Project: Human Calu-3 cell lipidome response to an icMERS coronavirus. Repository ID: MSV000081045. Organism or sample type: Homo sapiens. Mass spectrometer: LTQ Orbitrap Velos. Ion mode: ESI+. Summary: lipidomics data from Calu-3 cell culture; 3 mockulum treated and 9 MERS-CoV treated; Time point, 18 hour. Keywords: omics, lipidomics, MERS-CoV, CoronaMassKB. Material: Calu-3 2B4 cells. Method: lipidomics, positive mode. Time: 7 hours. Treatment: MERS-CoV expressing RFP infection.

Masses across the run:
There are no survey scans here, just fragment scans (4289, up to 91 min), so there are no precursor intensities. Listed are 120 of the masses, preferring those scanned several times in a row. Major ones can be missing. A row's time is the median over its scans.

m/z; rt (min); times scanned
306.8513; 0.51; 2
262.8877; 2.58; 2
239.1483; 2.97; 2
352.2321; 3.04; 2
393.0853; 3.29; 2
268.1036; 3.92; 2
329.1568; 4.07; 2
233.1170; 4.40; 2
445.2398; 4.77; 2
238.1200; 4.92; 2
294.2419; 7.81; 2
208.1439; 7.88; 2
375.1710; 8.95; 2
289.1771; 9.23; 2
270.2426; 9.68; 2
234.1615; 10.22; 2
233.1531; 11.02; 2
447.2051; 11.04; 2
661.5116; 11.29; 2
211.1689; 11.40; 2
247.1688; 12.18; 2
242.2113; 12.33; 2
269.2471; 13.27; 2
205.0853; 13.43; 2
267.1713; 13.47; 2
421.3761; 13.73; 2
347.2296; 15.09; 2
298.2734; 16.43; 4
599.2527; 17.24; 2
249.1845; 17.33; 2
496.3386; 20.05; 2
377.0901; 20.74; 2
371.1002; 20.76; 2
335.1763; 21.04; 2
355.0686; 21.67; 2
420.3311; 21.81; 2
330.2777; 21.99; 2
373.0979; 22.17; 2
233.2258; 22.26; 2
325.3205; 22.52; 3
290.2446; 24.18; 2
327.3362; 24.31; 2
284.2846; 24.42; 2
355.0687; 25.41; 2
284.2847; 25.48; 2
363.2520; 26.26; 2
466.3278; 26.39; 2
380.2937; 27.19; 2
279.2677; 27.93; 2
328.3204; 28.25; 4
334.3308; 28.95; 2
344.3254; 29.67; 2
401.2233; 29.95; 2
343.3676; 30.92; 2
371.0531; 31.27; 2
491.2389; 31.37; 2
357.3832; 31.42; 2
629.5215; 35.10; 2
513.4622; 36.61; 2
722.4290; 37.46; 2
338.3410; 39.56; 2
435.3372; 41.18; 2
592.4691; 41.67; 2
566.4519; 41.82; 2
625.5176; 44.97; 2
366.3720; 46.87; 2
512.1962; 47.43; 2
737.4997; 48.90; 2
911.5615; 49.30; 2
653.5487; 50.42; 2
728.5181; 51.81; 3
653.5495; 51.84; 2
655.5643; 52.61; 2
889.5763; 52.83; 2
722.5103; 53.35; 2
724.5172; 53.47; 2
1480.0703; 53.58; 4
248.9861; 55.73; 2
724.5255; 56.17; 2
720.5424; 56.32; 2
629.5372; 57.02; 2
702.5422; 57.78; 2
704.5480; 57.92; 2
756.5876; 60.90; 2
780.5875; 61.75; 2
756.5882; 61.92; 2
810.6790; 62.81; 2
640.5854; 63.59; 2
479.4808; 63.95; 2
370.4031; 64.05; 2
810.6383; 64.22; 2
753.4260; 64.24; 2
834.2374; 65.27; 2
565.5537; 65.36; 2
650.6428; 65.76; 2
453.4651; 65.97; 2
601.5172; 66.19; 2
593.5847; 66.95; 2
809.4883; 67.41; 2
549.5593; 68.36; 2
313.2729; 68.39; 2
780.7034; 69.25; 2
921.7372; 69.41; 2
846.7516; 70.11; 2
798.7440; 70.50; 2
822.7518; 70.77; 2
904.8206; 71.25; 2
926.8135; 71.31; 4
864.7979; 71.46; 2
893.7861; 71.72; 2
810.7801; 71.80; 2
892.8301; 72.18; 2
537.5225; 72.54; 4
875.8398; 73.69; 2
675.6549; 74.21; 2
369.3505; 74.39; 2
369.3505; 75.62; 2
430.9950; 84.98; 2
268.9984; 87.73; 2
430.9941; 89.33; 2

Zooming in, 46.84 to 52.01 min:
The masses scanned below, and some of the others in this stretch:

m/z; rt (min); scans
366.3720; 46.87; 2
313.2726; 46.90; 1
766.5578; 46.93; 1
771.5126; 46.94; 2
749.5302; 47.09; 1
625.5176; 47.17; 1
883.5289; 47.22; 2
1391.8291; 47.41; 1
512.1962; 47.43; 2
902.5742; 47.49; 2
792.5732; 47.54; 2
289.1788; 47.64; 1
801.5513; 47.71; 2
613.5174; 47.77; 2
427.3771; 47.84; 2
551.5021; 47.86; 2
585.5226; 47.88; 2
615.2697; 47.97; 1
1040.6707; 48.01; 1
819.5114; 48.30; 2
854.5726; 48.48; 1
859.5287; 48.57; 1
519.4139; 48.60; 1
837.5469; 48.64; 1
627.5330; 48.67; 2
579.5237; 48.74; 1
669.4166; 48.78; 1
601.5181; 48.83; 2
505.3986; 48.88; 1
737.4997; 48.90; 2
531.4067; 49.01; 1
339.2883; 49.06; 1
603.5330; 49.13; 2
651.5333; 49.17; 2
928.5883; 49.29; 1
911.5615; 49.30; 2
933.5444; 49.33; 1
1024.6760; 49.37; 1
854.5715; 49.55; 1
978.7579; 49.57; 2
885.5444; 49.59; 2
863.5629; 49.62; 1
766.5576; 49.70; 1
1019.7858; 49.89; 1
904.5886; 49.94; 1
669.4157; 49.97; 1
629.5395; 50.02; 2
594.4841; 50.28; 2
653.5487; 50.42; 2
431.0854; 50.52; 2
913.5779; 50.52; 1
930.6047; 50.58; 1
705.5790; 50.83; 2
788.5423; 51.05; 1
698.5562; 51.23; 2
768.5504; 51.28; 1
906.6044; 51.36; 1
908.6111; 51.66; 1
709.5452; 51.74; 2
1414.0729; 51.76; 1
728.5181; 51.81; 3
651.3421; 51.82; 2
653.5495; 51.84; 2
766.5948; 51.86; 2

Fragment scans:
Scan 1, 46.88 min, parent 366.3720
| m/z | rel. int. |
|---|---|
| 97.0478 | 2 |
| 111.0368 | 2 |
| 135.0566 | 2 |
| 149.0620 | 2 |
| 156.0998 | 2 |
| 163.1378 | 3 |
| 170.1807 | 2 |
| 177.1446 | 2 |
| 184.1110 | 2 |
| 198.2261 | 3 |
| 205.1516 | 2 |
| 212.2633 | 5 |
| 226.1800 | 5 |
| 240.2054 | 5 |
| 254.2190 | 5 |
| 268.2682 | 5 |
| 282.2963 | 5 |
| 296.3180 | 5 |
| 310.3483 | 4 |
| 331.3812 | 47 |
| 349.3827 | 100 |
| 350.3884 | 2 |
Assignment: The ion is C24H48NO+. A better scan would help confirm this. Some main peaks are unassigned, so the spectrum may be mixed.

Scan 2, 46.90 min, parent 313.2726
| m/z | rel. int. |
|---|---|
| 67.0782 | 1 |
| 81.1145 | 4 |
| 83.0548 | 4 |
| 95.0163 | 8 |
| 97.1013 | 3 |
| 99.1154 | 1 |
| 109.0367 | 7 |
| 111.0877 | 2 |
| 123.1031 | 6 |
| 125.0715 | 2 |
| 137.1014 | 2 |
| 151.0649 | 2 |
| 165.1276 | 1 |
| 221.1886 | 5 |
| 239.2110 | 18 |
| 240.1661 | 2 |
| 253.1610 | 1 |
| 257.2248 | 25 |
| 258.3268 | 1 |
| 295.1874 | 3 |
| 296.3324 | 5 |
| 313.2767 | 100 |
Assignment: Fragments with one fitting formula: 97.1013 C7H13+.

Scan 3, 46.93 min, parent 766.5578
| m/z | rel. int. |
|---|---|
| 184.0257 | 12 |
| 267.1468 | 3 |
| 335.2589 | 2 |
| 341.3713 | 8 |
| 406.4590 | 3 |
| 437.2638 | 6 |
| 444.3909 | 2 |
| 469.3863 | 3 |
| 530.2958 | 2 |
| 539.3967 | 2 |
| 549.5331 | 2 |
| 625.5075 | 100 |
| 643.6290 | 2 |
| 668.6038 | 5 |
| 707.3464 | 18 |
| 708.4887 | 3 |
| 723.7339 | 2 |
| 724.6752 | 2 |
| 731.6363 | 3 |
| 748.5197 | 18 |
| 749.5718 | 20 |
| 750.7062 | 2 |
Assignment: Tentative composition C40H81NO10P+.

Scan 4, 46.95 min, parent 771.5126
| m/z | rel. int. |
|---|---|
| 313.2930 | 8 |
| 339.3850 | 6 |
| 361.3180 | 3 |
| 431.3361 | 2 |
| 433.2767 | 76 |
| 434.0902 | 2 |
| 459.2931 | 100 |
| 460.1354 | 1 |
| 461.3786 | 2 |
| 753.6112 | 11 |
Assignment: Tentative composition C40H77NaO10P+. A better scan would help confirm this.

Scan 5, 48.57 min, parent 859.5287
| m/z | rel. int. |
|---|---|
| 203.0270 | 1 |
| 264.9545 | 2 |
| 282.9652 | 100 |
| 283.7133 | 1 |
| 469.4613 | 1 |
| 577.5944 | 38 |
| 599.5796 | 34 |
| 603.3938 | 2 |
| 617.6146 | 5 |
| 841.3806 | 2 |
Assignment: Tentative composition C43H81NaO13P+. A better scan would help confirm this.

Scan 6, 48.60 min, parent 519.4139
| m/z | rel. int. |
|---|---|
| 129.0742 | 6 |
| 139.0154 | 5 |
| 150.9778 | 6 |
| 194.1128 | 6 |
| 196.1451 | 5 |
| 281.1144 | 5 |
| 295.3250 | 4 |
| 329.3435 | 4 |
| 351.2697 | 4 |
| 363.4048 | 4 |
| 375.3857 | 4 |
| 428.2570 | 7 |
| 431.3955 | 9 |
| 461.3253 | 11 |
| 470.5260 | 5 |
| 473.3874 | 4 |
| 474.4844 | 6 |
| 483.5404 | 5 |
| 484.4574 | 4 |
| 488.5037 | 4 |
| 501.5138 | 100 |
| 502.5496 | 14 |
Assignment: Tentative composition C31H55N2O4+. A better scan would help confirm this.

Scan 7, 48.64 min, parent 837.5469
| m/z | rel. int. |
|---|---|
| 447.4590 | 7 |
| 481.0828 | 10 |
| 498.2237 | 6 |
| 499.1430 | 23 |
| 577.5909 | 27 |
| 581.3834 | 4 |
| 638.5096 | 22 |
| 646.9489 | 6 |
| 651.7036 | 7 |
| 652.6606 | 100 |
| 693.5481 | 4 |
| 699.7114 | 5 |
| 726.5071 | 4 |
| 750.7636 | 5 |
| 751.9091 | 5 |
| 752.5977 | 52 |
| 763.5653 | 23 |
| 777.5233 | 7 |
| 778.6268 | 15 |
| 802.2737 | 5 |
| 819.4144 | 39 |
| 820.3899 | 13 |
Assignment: Tentative composition C43H82O13P+. Another ion of the same compound would help confirm this. Some main peaks are unassigned, so the spectrum may be mixed.

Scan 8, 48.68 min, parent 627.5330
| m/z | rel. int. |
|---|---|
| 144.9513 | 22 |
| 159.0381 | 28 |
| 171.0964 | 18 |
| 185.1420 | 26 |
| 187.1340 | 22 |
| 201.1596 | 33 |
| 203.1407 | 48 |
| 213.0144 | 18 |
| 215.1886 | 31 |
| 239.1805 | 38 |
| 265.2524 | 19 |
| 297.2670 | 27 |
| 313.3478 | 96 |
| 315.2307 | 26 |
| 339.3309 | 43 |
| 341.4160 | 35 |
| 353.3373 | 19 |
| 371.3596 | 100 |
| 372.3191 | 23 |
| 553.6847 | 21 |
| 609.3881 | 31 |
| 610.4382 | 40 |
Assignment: The ion is C41H71O4+. A better scan would help confirm this.

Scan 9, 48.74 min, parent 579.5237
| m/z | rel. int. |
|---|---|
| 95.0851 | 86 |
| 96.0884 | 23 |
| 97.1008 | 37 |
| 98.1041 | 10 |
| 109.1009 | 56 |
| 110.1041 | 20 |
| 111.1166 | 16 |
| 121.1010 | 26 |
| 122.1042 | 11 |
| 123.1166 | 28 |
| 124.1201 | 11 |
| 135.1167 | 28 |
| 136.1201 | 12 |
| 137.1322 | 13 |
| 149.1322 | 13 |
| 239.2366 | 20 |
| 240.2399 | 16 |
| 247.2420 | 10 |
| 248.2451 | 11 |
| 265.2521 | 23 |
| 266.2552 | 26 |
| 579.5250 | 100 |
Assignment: Fragments with one fitting formula: 149.1322 C11H17+, 137.1322 C10H17+, 135.1167 C10H15+, 123.1166 C9H15+, 121.1010 C9H13+, 111.1166 C8H15+, 109.1009 C8H13+, 97.1008 C7H13+, 95.0851 C7H11+. Tentative formulas, best first: C39H67N2O+, score 0.12.

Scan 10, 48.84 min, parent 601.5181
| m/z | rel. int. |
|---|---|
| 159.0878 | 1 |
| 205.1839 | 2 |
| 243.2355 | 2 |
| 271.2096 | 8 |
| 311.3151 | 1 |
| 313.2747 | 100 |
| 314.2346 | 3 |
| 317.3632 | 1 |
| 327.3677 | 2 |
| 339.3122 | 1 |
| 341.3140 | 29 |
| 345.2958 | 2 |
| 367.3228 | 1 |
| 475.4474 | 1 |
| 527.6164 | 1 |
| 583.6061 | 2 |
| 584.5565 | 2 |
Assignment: Tentative composition C39H69O4+.
Peaks: 313.2747 C19H37O3+

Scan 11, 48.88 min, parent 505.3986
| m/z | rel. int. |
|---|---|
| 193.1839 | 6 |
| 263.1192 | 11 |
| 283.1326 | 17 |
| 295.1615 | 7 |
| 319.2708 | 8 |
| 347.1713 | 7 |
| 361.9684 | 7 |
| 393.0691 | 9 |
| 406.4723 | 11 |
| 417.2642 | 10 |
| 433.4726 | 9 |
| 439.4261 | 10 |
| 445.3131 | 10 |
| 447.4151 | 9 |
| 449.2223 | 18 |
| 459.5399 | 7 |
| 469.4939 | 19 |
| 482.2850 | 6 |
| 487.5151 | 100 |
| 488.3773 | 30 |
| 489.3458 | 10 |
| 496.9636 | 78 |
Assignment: Likely siloxane background ion. A better scan would help confirm this.

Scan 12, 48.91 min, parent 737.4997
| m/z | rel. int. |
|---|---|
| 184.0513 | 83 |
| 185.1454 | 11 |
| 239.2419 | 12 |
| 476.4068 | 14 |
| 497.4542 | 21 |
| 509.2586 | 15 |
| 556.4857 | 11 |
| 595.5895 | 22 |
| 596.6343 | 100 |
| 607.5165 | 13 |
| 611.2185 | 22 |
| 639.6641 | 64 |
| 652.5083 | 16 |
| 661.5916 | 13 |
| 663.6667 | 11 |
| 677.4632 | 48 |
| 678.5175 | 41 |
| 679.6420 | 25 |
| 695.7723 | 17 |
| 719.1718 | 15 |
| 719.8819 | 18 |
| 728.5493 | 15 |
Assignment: Tentative composition C44H70N2O5P+. Another ion of the same compound would help confirm this.

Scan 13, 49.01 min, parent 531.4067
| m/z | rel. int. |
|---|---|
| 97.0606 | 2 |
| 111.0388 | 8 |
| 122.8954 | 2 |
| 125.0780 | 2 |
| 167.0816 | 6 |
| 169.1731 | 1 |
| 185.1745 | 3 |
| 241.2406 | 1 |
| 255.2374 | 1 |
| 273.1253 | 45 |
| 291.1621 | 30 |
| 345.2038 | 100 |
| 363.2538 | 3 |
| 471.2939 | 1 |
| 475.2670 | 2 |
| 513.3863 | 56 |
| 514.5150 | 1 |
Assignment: Tentative composition C30H59O5S+. A better scan would help confirm this. Some main peaks are unassigned, so the spectrum may be mixed.

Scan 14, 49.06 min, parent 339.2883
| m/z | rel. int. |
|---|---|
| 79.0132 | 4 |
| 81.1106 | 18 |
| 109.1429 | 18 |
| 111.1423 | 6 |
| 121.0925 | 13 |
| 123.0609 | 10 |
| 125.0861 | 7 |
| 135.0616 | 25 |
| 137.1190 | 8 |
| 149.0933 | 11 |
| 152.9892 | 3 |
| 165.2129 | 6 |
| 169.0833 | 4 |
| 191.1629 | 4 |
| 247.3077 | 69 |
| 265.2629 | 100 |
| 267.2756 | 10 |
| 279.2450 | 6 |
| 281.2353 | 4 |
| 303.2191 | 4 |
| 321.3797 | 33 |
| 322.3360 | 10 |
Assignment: The ion is C21H39O3+. A better scan would help confirm this.

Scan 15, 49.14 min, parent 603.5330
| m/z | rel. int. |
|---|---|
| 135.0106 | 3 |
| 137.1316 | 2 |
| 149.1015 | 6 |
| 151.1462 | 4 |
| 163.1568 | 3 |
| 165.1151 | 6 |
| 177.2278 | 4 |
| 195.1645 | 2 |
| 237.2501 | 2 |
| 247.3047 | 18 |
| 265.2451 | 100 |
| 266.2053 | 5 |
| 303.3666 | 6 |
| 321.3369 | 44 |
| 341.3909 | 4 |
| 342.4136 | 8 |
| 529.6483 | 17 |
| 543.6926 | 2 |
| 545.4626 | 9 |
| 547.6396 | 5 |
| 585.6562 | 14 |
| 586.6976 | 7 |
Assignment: Tentative composition C39H71O4+.

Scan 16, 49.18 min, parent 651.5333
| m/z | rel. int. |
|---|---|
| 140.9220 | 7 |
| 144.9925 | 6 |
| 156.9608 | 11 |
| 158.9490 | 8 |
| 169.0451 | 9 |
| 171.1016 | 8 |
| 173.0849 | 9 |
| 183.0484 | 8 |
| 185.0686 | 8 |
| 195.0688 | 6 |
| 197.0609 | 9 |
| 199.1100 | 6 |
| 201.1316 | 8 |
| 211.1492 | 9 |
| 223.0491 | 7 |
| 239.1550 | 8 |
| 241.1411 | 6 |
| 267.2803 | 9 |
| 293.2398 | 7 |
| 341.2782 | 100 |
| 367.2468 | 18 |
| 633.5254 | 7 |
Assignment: The ion is C43H71O4+. A better scan would help confirm this. Some main peaks are unassigned, so the spectrum may be mixed.

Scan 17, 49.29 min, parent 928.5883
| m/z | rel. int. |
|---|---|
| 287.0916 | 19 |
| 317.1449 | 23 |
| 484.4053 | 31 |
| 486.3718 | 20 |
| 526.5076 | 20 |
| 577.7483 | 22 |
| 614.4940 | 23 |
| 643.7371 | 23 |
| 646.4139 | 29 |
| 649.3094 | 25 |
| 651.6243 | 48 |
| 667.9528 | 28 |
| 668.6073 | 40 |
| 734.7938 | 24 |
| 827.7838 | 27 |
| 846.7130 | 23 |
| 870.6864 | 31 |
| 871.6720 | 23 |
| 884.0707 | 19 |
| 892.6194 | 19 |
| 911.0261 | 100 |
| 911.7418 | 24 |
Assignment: Tentative composition C49H87NO13P+.

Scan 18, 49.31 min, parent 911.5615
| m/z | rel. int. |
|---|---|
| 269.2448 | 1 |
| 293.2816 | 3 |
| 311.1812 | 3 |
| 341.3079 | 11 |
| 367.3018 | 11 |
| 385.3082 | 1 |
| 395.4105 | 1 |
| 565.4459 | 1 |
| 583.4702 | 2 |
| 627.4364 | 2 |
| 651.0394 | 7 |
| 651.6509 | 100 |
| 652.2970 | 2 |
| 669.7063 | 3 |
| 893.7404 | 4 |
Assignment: The ion is C49H84O13P+. A better scan would help confirm this. Some main peaks are unassigned, so the spectrum may be mixed.

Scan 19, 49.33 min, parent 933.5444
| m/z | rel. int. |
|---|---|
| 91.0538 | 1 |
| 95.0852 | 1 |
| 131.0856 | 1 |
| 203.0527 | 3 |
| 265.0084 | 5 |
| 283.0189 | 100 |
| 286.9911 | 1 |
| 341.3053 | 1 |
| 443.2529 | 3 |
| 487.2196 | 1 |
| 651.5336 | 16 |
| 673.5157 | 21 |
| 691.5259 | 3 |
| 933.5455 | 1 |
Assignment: Lipid PI 40:6 (C49H83O13P, [M+Na]+); chains and positions are not fixed.
Peaks: 265.0084 C6H11NaO8P+; 283.0189 C6H13NaO9P+; 933.5455 C49H83NaO13P+ precursor

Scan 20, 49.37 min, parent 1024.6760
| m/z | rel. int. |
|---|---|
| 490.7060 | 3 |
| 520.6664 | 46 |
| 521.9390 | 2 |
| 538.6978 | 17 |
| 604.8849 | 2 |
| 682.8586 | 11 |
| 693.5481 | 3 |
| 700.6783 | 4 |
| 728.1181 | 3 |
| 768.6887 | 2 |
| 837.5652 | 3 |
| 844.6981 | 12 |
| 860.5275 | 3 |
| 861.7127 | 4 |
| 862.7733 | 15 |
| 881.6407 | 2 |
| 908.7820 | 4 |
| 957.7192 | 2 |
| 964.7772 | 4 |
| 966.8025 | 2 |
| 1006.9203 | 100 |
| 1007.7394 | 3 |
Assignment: Tentative composition C52H98NO18+. A better scan would help confirm this. Some main peaks are unassigned, so the spectrum may be mixed.

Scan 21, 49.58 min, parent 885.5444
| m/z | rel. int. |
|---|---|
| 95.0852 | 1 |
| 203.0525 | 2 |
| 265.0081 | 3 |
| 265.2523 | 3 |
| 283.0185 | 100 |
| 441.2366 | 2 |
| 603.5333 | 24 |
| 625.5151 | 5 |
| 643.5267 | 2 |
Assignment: Ion C45H83NaO13P+, likely [M+Na]+ of C45H83O13P; structure open. Likely class: Glycerophospholipids.
Peaks: 283.0185 C6H13NaO9P+

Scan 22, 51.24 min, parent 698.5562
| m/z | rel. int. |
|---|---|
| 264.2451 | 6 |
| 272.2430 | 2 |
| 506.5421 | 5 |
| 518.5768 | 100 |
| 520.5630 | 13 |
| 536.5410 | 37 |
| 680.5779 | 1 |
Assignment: Tentative composition C40H76NO8+.
Peaks: 536.5410 C35H70NO2+ (loss of C5H6O6)

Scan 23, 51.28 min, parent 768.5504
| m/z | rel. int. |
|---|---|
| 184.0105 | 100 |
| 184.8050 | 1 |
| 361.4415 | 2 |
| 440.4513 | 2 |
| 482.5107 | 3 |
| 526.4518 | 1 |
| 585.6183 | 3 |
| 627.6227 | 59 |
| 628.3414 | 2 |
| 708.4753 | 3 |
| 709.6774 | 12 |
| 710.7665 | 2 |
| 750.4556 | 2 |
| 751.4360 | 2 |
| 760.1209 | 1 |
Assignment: Tentative composition C43H79NO8P+. A better scan would help confirm this.

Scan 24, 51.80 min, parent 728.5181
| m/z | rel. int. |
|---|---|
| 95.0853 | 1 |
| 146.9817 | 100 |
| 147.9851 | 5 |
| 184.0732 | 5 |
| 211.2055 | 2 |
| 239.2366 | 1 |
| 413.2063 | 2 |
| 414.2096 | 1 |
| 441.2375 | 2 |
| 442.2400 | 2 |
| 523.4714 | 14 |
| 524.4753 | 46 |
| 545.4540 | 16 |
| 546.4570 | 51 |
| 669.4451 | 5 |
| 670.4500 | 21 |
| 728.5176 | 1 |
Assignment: Ion C38H76NNaO8P+, likely [M+Na]+ of C38H76NO8P; structure open. Likely class: Glycerophospholipids.
Peaks: 146.9817 C2H5NaO4P+; 669.4451 C35H67NaO8P+ (loss of C3H9N); 728.5176 C38H76NNaO8P+ precursor

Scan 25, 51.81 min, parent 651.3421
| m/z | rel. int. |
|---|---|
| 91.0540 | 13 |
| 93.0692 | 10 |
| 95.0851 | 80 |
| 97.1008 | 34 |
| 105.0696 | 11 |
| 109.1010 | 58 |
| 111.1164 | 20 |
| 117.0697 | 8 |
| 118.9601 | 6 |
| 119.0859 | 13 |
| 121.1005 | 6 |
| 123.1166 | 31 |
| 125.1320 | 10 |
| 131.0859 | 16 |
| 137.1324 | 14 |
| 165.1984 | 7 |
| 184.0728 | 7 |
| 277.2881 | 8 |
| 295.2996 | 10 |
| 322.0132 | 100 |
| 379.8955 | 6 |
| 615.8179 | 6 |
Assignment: Fragments with one fitting formula: 137.1324 C10H17+, 131.0859 C10H11+, 125.1320 C9H17+, 123.1166 C9H15+, 121.1005 C9H13+, 119.0859 C9H11+, 117.0697 C9H9+, 111.1164 C8H15+, 109.1010 C8H13+, 105.0696 C8H9+, 97.1008 C7H13+, 95.0851 C7H11+, 93.0692 C7H9+, 91.0540 C7H7+.

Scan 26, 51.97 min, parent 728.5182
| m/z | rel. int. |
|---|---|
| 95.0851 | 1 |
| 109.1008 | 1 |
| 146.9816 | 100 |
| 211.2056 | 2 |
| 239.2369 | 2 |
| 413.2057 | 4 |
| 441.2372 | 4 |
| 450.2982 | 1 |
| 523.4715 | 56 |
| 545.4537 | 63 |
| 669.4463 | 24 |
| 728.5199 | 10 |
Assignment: Ion C38H76NNaO8P+, likely [M+Na]+ of C38H76NO8P; structure open. Likely class: Glycerophospholipids.
Peaks: 146.9816 C2H5NaO4P+; 523.4715 C33H63O4+; 669.4463 C35H67NaO8P+ (loss of C3H9N); 728.5199 C38H76NNaO8P+ precursor

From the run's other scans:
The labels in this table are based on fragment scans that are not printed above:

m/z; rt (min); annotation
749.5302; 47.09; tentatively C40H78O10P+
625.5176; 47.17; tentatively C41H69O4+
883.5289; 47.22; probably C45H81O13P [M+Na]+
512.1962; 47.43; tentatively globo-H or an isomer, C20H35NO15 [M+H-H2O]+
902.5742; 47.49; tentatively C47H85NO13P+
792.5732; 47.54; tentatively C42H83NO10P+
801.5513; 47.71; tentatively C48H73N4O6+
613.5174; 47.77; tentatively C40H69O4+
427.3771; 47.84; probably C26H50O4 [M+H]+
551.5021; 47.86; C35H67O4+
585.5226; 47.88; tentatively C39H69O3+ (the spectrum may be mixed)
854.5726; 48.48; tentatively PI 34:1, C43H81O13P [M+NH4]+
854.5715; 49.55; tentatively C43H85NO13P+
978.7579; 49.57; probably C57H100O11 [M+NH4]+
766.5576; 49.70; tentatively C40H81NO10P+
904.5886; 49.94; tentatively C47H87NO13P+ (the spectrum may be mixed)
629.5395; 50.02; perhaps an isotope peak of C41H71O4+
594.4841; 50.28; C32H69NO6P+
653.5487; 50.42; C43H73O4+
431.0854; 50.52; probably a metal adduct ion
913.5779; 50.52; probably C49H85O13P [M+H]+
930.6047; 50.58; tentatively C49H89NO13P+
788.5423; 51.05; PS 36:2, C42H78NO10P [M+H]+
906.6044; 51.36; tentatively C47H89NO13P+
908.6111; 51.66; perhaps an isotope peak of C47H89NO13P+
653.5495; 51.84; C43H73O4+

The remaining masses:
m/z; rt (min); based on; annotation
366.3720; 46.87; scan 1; probably C24H48NO+ (the spectrum may be mixed)
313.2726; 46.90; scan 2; unknown
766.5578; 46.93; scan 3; tentatively C40H81NO10P+
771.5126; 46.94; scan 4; tentatively C40H77NaO10P+
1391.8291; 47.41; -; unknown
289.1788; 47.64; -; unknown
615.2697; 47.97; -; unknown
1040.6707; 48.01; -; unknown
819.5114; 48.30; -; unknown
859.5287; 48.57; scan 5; tentatively C43H81NaO13P+
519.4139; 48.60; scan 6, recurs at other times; tentatively C31H55N2O4+ (perhaps background, or a peak's tail)
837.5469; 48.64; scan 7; tentatively C43H82O13P+ (the spectrum may be mixed)
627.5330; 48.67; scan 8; probably C41H71O4+
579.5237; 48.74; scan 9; unknown
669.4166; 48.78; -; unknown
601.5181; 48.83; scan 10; tentatively C39H69O4+
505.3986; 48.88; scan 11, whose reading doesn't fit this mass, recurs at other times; unknown (perhaps background, or a peak's tail)
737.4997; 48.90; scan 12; tentatively C44H70N2O5P+
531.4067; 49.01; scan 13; tentatively C30H59O5S+ (the spectrum may be mixed)
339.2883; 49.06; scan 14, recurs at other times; probably C21H39O3+ (perhaps background, or a peak's tail)
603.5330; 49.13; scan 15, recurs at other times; tentatively C39H71O4+ (perhaps background, or a peak's tail)
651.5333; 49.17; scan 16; probably C43H71O4+ (the spectrum may be mixed)
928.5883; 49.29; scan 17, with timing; probably [M+NH4]+ of the molecule that gives 933.5444 (PI 40:6)
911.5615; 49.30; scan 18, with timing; probably [M+H]+ of the molecule that gives 933.5444 (PI 40:6)
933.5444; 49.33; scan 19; PI 40:6, C49H83O13P [M+Na]+
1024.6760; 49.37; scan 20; tentatively C52H98NO18+ (the spectrum may be mixed)
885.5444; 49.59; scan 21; probably C45H83O13P [M+Na]+
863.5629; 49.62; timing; probably [M+H]+ of the molecule that gives 885.5444 (C45H83O13P)
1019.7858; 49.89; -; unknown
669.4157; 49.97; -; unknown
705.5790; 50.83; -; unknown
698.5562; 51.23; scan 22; tentatively C40H76NO8+
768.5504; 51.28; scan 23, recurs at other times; tentatively C43H79NO8P+ (perhaps background, or a peak's tail)
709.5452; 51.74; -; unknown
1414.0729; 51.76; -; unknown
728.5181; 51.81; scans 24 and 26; probably C38H76NO8P [M+Na]+
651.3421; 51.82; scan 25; unknown
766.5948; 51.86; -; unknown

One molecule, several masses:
- At 49.33 min, 3 masses probably come from one molecule, PI 40:6 (C49H83O13P): 933.5444 [M+Na]+, 911.5615 [M+H]+ and 928.5883 [M+NH4]+.
- At 49.59 min, 2 masses probably come from one molecule, C45H83O13P: 885.5444 [M+Na]+ and 863.5629 [M+H]+.